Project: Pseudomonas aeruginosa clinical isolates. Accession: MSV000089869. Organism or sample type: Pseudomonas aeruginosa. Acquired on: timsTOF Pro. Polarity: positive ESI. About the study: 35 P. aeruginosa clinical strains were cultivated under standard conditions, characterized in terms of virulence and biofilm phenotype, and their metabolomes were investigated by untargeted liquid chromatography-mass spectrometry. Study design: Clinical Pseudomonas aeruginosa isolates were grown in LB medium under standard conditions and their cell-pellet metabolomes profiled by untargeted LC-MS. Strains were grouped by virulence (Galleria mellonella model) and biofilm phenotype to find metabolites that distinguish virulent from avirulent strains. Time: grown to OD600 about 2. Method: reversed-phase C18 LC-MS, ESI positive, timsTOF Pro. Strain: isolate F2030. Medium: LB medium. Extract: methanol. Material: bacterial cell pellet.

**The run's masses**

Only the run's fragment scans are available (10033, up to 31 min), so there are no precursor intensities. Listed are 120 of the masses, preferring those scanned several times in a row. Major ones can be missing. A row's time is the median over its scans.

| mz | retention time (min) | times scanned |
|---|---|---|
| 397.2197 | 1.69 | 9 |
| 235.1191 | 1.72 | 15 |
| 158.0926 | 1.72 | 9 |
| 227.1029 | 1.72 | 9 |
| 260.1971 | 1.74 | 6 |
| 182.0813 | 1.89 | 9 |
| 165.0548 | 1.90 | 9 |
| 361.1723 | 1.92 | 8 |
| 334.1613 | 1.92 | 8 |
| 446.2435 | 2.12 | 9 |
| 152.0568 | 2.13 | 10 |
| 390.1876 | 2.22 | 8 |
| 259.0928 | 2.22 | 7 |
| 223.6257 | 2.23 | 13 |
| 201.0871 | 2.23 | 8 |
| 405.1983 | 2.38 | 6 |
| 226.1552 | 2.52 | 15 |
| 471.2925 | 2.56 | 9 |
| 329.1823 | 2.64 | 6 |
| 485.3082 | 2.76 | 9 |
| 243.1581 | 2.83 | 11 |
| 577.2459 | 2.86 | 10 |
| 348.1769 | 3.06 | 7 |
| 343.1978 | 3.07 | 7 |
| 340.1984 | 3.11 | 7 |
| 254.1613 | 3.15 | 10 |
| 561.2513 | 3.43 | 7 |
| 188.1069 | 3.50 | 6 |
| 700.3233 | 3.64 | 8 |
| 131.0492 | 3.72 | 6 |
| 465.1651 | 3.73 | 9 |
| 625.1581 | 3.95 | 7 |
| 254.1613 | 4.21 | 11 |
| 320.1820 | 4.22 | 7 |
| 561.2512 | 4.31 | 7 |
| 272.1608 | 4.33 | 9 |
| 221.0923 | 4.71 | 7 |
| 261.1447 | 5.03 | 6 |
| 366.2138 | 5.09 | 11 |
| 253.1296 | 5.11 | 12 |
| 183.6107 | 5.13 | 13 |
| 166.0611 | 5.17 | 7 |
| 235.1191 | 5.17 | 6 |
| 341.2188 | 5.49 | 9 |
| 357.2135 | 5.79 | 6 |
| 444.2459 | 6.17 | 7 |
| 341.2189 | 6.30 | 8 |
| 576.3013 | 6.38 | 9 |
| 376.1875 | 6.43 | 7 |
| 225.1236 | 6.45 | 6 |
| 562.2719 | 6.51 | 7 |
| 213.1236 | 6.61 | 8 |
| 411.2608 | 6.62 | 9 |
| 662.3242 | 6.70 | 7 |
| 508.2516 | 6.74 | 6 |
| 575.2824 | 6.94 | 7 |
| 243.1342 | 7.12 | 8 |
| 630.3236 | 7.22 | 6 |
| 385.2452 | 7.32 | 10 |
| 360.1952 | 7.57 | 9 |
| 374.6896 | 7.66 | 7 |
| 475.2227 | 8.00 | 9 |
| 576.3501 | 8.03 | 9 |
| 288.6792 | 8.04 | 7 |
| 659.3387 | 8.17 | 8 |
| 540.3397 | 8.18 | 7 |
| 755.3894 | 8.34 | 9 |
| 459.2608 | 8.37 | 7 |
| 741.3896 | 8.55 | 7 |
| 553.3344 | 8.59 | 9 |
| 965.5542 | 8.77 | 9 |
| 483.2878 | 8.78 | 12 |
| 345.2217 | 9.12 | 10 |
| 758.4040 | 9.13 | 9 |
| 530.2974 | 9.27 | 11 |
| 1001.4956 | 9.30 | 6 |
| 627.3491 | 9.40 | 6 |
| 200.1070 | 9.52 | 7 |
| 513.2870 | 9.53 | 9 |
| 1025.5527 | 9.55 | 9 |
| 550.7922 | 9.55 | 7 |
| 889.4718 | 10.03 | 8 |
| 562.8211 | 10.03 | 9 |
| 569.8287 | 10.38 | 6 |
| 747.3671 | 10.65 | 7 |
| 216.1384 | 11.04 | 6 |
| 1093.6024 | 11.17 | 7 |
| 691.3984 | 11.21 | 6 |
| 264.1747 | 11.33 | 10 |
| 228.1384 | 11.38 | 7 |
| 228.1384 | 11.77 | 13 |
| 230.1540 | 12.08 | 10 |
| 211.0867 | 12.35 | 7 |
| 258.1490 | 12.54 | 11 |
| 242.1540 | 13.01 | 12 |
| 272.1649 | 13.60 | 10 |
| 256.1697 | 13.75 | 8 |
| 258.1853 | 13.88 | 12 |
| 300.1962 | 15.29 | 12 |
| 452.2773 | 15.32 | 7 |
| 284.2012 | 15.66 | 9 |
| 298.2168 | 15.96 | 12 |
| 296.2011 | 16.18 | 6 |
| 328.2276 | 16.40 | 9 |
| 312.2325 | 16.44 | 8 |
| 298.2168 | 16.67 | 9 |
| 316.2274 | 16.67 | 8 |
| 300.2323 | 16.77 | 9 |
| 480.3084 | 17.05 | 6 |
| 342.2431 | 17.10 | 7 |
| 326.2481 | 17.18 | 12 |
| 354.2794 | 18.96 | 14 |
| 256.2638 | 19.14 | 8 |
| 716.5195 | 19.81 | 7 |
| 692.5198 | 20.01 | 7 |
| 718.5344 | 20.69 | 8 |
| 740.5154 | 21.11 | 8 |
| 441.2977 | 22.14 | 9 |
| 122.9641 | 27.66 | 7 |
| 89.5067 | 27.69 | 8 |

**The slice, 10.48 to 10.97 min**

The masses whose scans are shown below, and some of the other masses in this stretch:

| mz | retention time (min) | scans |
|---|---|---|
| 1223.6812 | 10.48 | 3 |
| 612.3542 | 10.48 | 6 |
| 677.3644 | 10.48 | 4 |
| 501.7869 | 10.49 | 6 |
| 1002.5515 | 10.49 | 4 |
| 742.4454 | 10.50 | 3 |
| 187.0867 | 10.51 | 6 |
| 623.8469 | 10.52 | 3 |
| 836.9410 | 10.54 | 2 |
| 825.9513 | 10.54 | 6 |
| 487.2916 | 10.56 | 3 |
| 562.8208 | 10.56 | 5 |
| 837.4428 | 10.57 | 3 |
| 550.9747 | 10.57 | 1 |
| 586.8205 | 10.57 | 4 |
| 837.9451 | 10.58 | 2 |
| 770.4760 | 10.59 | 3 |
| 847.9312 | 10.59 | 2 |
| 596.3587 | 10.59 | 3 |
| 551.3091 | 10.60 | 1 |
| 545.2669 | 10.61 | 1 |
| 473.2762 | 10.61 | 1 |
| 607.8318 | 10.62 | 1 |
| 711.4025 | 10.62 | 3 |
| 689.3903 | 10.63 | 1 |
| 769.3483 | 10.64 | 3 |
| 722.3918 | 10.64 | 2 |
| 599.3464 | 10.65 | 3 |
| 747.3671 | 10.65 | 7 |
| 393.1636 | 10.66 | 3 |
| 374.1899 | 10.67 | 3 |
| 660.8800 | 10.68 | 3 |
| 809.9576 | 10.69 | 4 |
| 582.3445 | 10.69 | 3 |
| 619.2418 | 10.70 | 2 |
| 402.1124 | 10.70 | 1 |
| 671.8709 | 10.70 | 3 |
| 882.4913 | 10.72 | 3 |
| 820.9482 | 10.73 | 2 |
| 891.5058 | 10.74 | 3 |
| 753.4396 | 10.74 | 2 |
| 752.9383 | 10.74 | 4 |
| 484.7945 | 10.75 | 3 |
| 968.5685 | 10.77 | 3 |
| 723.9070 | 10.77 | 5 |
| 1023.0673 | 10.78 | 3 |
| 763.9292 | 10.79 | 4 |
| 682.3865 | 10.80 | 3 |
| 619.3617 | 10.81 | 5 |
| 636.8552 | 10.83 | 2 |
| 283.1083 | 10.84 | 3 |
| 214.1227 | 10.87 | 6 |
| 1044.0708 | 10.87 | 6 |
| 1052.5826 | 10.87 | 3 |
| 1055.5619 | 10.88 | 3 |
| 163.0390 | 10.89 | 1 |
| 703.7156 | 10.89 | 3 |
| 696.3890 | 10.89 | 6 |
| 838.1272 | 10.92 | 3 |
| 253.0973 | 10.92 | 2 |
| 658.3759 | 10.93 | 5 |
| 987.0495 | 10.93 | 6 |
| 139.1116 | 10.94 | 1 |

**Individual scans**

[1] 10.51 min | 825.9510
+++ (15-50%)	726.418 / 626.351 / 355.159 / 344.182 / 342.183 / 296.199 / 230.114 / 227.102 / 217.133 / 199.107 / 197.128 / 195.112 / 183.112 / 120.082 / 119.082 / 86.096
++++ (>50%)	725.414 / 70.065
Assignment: Fragments with one fitting formula: 119.082 C4H11N2O2+, 86.096 C5H12N+, 70.065 C4H8N+. Possible markers: 86.096 (leucine or isoleucine immonium), 70.065 (proline immonium). Formula: undetermined. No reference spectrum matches.

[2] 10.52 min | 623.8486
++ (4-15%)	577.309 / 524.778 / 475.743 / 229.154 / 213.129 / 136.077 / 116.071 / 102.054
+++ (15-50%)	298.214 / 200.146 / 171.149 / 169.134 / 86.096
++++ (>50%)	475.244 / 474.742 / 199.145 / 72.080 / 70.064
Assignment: Fragments with one fitting formula: 169.134 C9H17N2O+, 116.071 C5H10NO2+, 86.096 C5H12N+, 72.080 C4H10N+. Possible markers: 86.096 (leucine or isoleucine immonium). Formula: undetermined. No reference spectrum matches.

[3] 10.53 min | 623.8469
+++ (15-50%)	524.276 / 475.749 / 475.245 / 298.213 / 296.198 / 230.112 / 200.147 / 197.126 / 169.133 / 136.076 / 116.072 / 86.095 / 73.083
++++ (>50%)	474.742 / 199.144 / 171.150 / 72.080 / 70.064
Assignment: Fragments with one fitting formula: 171.150 C9H19N2O+, 136.076 C8H10NO+. Possible markers: 136.076 (tyrosine immonium). Formula: undetermined. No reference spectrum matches.

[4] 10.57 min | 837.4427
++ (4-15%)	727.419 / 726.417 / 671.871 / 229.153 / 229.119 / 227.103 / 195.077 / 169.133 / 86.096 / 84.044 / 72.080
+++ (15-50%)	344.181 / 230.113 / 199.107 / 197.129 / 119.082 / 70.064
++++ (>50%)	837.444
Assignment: Fragments with one fitting formula: 119.082 C4H11N2O2+, 86.096 C5H12N+, 84.044 C4H6NO+. Possible markers: 86.096 (leucine or isoleucine immonium), 84.044 (glutamate or glutamine fragment). Formula: undetermined. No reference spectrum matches.

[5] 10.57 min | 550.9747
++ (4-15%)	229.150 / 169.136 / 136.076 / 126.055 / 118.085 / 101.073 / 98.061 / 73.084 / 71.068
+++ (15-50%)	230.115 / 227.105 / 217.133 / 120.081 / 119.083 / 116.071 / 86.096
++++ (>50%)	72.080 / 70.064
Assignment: Fragments with one fitting formula: 136.076 C8H10NO+, 126.055 C6H8NO2+, 120.081 C8H10N+, 116.071 C5H10NO2+, 86.096 C5H12N+. Possible markers: 120.081 (phenylalanine immonium), 86.096 (leucine or isoleucine immonium). Formula: undetermined. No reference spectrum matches.

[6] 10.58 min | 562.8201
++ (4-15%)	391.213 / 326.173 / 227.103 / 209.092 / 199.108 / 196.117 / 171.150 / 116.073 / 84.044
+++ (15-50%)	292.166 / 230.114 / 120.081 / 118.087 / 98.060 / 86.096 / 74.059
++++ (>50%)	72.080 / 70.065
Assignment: Fragments with one fitting formula: 171.150 C9H19N2O+, 120.081 C8H10N+, 118.087 C5H12NO2+, 98.060 C5H8NO+, 86.096 C5H12N+, 74.059 C3H8NO+, 72.080 C4H10N+, 70.065 C4H8N+. Possible markers: 120.081 (phenylalanine immonium), 86.096 (leucine or isoleucine immonium), 70.065 (proline immonium). Formula: undetermined. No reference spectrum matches.

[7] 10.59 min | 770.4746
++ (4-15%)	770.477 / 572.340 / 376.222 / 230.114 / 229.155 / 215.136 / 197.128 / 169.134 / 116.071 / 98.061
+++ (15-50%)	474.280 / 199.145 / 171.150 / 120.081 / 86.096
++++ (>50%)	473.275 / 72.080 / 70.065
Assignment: Fragments with one fitting formula: 169.134 C9H17N2O+, 120.081 C8H10N+, 116.071 C5H10NO2+, 98.061 C5H8NO+, 72.080 C4H10N+, 70.065 C4H8N+. Possible markers: 120.081 (phenylalanine immonium), 70.065 (proline immonium). Formula: undetermined. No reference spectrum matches.

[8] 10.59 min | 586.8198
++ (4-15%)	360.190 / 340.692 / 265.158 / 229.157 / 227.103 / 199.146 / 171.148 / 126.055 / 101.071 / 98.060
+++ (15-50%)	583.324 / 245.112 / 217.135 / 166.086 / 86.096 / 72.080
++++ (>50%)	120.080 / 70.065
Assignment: Fragments with one fitting formula: 126.055 C6H8NO2+, 120.080 C8H10N+, 101.071 C4H9N2O+, 98.060 C5H8NO+, 72.080 C4H10N+, 70.065 C4H8N+. Possible markers: 120.080 (phenylalanine immonium), 70.065 (proline immonium). Formula: undetermined. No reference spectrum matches.

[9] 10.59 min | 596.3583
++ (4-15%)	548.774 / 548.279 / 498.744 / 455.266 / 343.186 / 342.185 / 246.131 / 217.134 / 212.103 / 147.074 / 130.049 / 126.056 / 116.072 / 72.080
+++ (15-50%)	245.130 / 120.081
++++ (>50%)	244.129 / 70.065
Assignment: Fragments with one fitting formula: 120.081 C8H10N+, 70.065 C4H8N+. Possible markers: 120.081 (phenylalanine immonium), 70.065 (proline immonium). Formula: undetermined. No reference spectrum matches.

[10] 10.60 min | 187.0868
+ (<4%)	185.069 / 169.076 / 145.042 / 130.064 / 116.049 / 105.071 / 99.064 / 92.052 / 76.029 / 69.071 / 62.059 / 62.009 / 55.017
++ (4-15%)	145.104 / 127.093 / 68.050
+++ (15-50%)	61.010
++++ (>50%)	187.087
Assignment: Tentative composition C11H11N2O+.

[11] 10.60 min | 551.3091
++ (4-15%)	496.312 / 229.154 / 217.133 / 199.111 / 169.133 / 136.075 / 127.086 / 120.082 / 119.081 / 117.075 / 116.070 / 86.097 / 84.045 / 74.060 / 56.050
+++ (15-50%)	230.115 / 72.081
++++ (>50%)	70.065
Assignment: Fragments with one fitting formula: 119.081 C4H11N2O2+, 86.097 C5H12N+, 84.045 C4H6NO+, 74.060 C3H8NO+, 72.081 C4H10N+, 70.065 C4H8N+, 56.050 C3H6N+. Possible markers: 70.065 (proline immonium). Formula: undetermined. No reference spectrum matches.

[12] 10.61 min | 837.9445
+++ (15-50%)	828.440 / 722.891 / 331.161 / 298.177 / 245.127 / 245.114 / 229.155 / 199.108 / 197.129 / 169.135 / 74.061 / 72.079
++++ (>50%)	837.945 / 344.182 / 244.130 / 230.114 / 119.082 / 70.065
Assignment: Fragments with one fitting formula: 119.082 C4H11N2O2+, 70.065 C4H8N+. Possible markers: 70.065 (proline immonium). Formula: undetermined. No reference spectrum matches.

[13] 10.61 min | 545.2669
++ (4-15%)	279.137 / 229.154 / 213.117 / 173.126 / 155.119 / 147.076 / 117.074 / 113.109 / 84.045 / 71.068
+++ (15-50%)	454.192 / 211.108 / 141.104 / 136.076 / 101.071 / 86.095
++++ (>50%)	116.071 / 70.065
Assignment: Fragments with one fitting formula: 147.076 C5H11N2O3+, 101.071 C4H9N2O+, 84.045 C4H6NO+, 70.065 C4H8N+. Possible markers: 70.065 (proline immonium). Formula: undetermined. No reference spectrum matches.

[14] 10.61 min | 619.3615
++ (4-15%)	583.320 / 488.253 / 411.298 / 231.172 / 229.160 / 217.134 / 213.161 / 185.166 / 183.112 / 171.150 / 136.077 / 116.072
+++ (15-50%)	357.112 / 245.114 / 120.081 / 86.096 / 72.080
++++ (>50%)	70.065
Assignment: Fragments with one fitting formula: 171.150 C9H19N2O+, 120.081 C8H10N+, 70.065 C4H8N+. Possible markers: 120.081 (phenylalanine immonium), 70.065 (proline immonium). Formula: undetermined. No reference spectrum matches.

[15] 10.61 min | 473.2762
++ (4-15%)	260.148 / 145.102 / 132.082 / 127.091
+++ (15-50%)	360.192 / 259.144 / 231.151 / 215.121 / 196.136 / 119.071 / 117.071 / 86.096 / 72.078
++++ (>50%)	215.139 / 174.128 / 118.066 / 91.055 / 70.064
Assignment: Tentative composition C25H37N4O5+. A better scan would help confirm this. (p = 0.69).
Annotated peaks: 70.064 C4H8N+; 86.096 C5H12N+; 91.055 C7H7+; 117.071 C9H9+; 118.066 C8H8N+; 132.082 C9H10N+; 145.102 C11H13+; 174.128 C12H16N+; 215.139 C10H19N2O3+; 259.144 C15H19N2O2+; 360.192 C19H26N3O4+ (C6H11NO lost)

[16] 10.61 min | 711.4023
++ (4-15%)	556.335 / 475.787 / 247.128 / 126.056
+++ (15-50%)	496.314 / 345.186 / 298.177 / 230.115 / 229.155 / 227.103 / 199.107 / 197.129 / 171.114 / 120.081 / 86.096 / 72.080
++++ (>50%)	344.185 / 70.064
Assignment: Fragments with one fitting formula: 120.081 C8H10N+, 86.096 C5H12N+. Possible markers: 120.081 (phenylalanine immonium), 86.096 (leucine or isoleucine immonium). Formula: undetermined. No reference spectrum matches.

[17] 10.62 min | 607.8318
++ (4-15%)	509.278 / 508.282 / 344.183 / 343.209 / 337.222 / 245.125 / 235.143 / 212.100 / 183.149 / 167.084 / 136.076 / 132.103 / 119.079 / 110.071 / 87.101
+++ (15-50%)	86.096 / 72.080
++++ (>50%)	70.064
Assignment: Fragments with one fitting formula: 136.076 C8H10NO+, 110.071 C5H8N3+, 86.096 C5H12N+. Possible markers: 86.096 (leucine or isoleucine immonium). Formula: undetermined. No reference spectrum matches.

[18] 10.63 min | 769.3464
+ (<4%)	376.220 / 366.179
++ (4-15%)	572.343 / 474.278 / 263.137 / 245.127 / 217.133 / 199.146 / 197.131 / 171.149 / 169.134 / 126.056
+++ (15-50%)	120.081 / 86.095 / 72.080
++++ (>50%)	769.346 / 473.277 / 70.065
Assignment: Fragments with one fitting formula: 171.149 C9H19N2O+, 169.134 C9H17N2O+, 126.056 C6H8NO2+, 120.081 C8H10N+, 70.065 C4H8N+. Possible markers: 120.081 (phenylalanine immonium), 70.065 (proline immonium). Formula: undetermined. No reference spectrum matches.

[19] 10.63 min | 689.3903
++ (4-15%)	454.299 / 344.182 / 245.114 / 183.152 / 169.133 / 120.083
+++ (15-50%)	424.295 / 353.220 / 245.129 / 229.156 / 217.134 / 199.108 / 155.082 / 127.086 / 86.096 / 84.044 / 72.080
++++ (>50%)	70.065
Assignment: Fragments with one fitting formula: 155.082 C7H11N2O2+, 86.096 C5H12N+, 84.044 C4H6NO+, 70.065 C4H8N+. Possible markers: 86.096 (leucine or isoleucine immonium), 84.044 (glutamate or glutamine fragment), 70.065 (proline immonium). Formula: undetermined. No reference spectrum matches.

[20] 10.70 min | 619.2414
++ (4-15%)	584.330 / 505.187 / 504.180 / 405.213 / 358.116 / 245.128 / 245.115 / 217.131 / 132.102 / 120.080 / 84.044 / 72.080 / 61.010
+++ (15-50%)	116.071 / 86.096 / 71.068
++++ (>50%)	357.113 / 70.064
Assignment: Fragments with one fitting formula: 132.102 C6H14NO2+, 116.071 C5H10NO2+. Formula: undetermined. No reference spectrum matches.

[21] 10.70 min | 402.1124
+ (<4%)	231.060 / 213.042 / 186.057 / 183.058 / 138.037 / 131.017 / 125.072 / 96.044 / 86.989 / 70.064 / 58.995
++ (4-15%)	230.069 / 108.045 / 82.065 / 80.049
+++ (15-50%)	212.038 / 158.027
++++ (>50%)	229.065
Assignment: Fragments with one fitting formula: 108.045 C6H6NO+, 82.065 C5H8N+. Formula: undetermined. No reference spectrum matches.

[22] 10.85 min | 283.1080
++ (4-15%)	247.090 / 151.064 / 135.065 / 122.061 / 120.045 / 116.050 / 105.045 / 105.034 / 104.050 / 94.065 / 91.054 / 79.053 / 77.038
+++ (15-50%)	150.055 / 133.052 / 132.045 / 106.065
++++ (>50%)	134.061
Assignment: Likely formula C16H14N2O3 ([M+H]+, ion C16H15N2O3+). (p = 0.94).
Ranked candidates for C16H14N2O3 [M+H]+: 0.36 (2-acetylphenyl)-(2-acetylphenyl)imino-oxidoazanium, CC(=O)c1ccccc1N=[N+]([O-])c1ccccc1C(C)=O; 0.64 other
Annotated peaks: 77.038 C6H5+; 91.054 C7H7+ (C9H8N2O3 lost); 94.065 C6H8N+ (C10H7NO3 lost); 104.050 C7H6N+ (C9H9NO3 lost); 105.034 C7H5O+ (C9H10N2O2 lost); 105.045 C6H5N2+ (C10H10O3 lost); 106.065 C7H8N+ (C9H7NO3 lost); 116.050 C8H6N+ (C8H9NO3 lost); 120.045 C7H6NO+ (C9H9NO2 lost); 122.061 C7H8NO+ (C9H7NO2 lost); 132.045 C8H6NO+ (C8H9NO2 lost); 133.052 C8H7NO+•; 134.061 C8H8NO+ (C8H7NO2 lost); 150.055 C8H8NO2+ (C8H7NO lost)

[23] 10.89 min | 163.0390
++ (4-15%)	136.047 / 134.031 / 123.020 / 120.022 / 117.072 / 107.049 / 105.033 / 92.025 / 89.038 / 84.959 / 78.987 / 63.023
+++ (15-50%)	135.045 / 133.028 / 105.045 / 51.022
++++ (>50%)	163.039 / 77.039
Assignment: Likely formula C9H6O3 ([M+H]+, ion C9H7O3+). (p = 0.91).
Ranked candidates: 0.43 3-hydroxycumarine, O=c1oc2ccccc2cc1O as [M+H]+; 0.05 3-hydroxy-4-methoxy-3H-2-benzofuran-1-one, COc1cccc2c1C(O)OC2=O as [M+H-H2O]+; 0.04 6-Hydroxy-2H-chromen-2-one, O=c1ccc2cc(O)ccc2o1 as [M+H]+; 0.48 other
Annotated peaks: 63.023 C5H3+ (C4H4O3 lost); 77.039 C6H5+ (C3H2O3 lost); 89.038 C7H5+ (C2H2O3 lost); 92.025 C6H4O+•; 120.022 C7H4O2+•; 133.028 C8H5O2+ (CH2O lost); 135.045 C8H7O2+ (CO lost); 163.039 C9H7O3+ precursor

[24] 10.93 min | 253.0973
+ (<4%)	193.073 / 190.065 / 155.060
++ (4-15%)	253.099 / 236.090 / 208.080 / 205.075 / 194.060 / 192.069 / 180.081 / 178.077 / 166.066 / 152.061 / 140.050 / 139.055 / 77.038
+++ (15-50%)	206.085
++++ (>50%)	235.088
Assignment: Likely formula C15H12N2O2 ([M+H]+, ion C15H13N2O2+). (p = 0.92).
Annotated peaks: 77.038 C6H5+ (C9H8N2O2 lost); 139.055 C11H7+ (C4H6N2O2 lost); 140.050 C10H6N+ (C5H7NO2 lost); 180.081 C13H10N+ (C2H3NO2 lost); 194.060 C13H8NO+ (C2H5NO lost); 206.085 C14H10N2+•; 235.088 C15H11N2O+ (H2O lost); 253.099 C15H13N2O2+ precursor

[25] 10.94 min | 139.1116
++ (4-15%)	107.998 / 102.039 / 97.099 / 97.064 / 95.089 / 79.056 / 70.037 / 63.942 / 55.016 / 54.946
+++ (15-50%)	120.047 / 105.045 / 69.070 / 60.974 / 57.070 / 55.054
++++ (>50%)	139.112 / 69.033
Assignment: Ion formula C9H15O+; adduct and structure open. (p = 0.99).
Ranked candidates for C9H14O [M+H]+: 0.04 Nona-2,5-dien-4-one, CC=CC(=O)C=CCCC; 0.04 Isophorone, CC1=CC(=O)CC(C)(C)C1; 0.92 other
Annotated peaks: 55.054 C4H7+ (C5H8O lost); 57.070 C4H9+ (C5H6O lost); 69.033 C4H5O+ (C5H10 lost); 69.070 C5H9+ (C4H6O lost); 97.064 C6H9O+ (C3H6 lost); 139.112 C9H15O+ precursor

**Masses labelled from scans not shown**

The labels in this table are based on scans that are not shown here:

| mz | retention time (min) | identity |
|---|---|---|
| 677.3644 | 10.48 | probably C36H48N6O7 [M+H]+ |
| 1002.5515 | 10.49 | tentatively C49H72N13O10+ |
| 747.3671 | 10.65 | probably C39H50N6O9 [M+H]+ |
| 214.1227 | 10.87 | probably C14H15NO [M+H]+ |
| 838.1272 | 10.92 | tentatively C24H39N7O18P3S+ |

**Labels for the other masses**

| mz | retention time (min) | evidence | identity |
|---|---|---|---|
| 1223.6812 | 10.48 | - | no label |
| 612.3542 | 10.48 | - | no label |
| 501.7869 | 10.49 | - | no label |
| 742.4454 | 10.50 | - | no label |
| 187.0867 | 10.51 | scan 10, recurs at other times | tentatively C11H11N2O+ (perhaps background, or a peak's tail) |
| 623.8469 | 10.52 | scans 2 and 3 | no label |
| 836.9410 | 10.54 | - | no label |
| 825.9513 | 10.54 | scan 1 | no label |
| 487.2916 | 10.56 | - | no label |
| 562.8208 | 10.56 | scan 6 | no label |
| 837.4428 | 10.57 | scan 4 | no label |
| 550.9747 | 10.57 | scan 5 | no label |
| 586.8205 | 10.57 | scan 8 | no label |
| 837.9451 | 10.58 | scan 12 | no label |
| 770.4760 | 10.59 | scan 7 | no label |
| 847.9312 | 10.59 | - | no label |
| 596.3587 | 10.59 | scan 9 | no label |
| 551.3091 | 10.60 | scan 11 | no label |
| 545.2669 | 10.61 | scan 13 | no label |
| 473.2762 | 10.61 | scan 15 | tentatively C25H37N4O5+ |
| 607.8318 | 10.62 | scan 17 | no label |
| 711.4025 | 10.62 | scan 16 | no label |
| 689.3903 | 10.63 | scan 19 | no label |
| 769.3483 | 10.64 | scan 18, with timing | probably [M+Na]+ of the molecule that gives 747.3671 (C39H50N6O9) |
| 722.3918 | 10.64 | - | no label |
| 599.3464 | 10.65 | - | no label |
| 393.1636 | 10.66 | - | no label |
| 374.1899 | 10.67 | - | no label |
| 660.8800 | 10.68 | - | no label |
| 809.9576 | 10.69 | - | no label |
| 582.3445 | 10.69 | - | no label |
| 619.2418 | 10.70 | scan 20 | no label |
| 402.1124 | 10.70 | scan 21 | no label |
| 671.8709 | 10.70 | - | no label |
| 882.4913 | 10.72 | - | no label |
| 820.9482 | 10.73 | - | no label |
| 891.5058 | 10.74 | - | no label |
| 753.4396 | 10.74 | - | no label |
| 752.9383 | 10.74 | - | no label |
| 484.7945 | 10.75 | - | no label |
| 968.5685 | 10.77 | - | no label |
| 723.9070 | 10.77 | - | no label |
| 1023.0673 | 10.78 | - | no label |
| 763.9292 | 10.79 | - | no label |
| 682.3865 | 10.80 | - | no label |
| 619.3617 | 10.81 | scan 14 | no label |
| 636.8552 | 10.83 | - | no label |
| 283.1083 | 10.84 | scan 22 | probably C16H14N2O3 [M+H]+ |
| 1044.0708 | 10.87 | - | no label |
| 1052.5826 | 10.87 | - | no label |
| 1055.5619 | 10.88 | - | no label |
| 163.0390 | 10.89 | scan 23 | probably C9H6O3 [M+H]+ |
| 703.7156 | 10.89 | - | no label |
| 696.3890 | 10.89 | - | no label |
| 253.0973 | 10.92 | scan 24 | probably C15H12N2O2 [M+H]+ |
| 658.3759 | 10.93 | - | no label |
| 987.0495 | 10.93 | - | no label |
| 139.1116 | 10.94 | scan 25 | C9H15O+ |

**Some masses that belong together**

- At 10.65 min, 2 masses probably come from one molecule, C39H50N6O9: 747.3671 [M+H]+ and 769.3483 [M+Na]+.